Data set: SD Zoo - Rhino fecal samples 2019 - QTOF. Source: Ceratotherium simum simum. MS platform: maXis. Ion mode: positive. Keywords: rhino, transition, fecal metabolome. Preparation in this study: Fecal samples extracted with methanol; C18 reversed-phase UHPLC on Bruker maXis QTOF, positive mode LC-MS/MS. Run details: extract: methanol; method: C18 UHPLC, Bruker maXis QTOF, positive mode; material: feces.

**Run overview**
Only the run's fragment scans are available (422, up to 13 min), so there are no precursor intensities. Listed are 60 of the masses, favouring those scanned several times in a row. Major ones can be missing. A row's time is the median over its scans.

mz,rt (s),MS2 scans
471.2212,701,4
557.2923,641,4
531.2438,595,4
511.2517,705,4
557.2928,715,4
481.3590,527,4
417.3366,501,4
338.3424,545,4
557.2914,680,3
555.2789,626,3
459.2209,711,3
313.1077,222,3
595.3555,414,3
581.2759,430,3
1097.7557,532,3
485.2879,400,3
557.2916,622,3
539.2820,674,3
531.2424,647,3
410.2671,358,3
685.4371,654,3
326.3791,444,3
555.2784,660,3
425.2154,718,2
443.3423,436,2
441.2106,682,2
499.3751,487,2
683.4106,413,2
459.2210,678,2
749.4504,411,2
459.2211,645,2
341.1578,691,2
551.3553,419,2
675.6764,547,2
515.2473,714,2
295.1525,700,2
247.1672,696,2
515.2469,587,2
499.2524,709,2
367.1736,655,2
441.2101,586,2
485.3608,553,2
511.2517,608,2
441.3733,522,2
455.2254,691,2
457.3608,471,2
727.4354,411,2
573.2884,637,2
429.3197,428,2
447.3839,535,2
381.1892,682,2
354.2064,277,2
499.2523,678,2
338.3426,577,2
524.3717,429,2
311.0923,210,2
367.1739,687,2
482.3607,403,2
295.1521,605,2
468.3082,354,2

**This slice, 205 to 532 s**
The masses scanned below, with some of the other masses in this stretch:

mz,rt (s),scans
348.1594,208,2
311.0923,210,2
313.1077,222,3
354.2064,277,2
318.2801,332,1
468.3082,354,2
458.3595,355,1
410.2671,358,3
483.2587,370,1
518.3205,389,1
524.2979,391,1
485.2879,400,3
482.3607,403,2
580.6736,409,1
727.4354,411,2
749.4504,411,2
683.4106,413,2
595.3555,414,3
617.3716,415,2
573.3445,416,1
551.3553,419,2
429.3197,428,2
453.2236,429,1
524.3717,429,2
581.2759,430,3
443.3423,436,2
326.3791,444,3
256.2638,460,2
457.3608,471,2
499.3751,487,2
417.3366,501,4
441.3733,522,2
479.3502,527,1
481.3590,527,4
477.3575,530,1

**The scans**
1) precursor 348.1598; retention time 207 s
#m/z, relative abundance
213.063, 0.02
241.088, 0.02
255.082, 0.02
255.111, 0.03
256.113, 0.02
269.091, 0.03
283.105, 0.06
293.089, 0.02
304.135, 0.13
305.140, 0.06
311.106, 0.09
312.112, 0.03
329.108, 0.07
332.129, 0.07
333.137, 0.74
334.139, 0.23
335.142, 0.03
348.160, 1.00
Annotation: Composition C22H22NO3+; not identified further.
Peak assignments: 348.160 = C22H22NO3+ precursor | 333.137 = C21H19NO3+• | 332.129 = C21H18NO3+ (loss of CH4)

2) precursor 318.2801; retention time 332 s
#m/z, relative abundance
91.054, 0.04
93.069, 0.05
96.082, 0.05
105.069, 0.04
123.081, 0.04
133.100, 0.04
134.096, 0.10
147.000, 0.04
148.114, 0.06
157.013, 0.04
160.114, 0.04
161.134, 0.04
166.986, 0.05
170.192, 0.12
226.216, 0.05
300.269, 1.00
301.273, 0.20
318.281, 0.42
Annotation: Losses from the precursor: H2O to 300.269. Ranked ion formulas (unconfirmed): C21H36NO+ 0.92. If right, neutral C21H35NO, [M+H]+. If C21H36NO+: assigned product ions: 300.269 C21H34N+, 134.096 C9H12N+, 105.069 C8H9+, 96.082 C6H10N+, 93.069 C7H9+, 91.054 C7H7+. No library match.

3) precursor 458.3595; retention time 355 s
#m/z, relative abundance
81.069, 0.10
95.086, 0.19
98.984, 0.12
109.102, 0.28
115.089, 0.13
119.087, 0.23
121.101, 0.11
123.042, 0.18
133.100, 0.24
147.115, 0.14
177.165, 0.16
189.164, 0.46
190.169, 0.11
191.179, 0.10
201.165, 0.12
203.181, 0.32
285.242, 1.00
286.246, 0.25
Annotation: Fragments with one fitting formula: 121.101 C9H13+, 109.102 C8H13+, 95.086 C7H11+. Formula: undetermined. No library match.

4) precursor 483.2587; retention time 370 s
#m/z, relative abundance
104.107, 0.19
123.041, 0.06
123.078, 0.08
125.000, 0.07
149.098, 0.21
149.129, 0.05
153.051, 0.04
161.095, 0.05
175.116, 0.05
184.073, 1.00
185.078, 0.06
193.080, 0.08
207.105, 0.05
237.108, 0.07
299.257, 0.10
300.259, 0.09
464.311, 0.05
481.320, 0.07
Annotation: Fragments with one fitting formula: 149.129 C6H17N2O2+, 104.107 C5H14NO+. Often a marker: 104.107 (choline); isomers are possible. Formula: undetermined. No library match.

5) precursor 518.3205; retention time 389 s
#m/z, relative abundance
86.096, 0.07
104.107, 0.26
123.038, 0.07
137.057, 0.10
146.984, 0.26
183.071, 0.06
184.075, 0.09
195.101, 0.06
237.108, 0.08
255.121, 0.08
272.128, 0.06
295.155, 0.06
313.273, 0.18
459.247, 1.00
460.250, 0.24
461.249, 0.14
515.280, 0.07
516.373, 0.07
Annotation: Composition C24H50NNaO7P+; not identified further.

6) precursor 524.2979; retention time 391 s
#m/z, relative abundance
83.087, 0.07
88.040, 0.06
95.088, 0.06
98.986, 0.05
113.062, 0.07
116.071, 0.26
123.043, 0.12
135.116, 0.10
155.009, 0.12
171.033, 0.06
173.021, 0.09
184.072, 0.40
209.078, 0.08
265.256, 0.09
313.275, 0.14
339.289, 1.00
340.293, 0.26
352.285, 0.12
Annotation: Tentative composition C24H47NO9P+.

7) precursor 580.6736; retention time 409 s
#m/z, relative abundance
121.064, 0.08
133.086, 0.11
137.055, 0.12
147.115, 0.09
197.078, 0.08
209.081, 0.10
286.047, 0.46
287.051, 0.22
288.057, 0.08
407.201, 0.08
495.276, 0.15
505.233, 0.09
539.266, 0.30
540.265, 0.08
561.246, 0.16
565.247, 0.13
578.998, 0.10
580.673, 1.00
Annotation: Fragments with one fitting formula: 133.086 C6H13O3+. Often a marker: 133.086 (polyethylene glycol unit); isomers are possible. Formula: undetermined. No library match.

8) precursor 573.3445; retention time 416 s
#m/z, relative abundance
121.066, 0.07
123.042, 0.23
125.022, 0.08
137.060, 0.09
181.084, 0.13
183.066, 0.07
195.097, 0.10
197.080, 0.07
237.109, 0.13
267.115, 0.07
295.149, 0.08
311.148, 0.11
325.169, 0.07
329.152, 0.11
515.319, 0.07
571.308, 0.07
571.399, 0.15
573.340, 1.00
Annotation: Formula: undetermined. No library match.

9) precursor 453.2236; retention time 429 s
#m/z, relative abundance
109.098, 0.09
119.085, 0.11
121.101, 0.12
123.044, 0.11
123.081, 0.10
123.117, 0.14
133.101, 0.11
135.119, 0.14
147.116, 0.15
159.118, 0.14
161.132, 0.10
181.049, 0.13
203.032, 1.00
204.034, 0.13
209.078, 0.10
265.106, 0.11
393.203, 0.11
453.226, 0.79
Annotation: Losses from the precursor: C2H4O2 to 393.203. Fragments with one fitting formula: 133.101 C10H13+, 123.117 C9H15+, 121.101 C9H13+. Formula: undetermined. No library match.

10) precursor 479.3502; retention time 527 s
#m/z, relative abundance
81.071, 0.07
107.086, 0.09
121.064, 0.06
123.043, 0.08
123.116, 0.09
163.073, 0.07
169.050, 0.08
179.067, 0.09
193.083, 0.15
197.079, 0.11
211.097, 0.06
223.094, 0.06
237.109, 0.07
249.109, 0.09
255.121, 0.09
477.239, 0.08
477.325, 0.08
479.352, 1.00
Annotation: Tentative composition C30H48NaO3+.

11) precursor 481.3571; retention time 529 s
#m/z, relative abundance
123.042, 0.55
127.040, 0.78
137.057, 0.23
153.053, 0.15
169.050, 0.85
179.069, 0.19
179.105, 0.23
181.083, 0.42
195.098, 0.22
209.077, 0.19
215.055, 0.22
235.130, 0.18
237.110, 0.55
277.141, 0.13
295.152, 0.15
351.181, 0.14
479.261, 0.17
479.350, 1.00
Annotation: Fragments with one fitting formula: 169.050 C8H9O4+. Formula: undetermined. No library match.

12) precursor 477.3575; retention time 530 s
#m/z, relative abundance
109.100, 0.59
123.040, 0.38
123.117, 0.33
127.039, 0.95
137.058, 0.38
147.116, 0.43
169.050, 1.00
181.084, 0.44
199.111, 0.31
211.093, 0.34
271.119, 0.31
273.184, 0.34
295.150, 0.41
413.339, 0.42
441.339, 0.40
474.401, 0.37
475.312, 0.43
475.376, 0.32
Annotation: Tentative composition C29H49O5+.

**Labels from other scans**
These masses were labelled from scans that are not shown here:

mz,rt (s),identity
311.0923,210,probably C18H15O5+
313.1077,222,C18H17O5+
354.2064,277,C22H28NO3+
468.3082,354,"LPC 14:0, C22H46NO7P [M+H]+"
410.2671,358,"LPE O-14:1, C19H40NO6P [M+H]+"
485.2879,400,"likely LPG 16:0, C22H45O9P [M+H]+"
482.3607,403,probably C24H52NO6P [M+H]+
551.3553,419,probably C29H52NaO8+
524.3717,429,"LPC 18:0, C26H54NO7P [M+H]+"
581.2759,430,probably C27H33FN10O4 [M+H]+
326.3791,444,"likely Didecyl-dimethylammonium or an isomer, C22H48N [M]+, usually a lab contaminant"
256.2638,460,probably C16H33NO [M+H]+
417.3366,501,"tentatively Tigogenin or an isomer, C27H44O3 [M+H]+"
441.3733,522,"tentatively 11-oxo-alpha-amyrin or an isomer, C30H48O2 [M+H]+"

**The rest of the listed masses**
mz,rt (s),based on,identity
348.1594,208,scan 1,C22H22NO3+
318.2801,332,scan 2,unknown
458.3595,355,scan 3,unknown
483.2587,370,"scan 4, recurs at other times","unknown (perhaps background, or a peak's tail)"
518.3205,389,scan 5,probably C24H50NNaO7P+
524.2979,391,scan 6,tentatively C24H47NO9P+
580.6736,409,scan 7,unknown
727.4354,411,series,"probably a PEG-type polymer or detergent, one of a series with steps of C2H4O"
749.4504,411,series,"probably a PEG-type polymer or detergent, one of a series with steps of C2H4O"
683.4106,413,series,"probably a PEG-type polymer or detergent, one of a series with steps of C2H4O"
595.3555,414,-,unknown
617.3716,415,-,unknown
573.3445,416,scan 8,unknown
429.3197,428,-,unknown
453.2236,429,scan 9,unknown
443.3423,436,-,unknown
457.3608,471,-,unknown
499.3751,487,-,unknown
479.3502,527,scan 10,tentatively C30H48NaO3+
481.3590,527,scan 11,unknown
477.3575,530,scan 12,tentatively C29H49O5+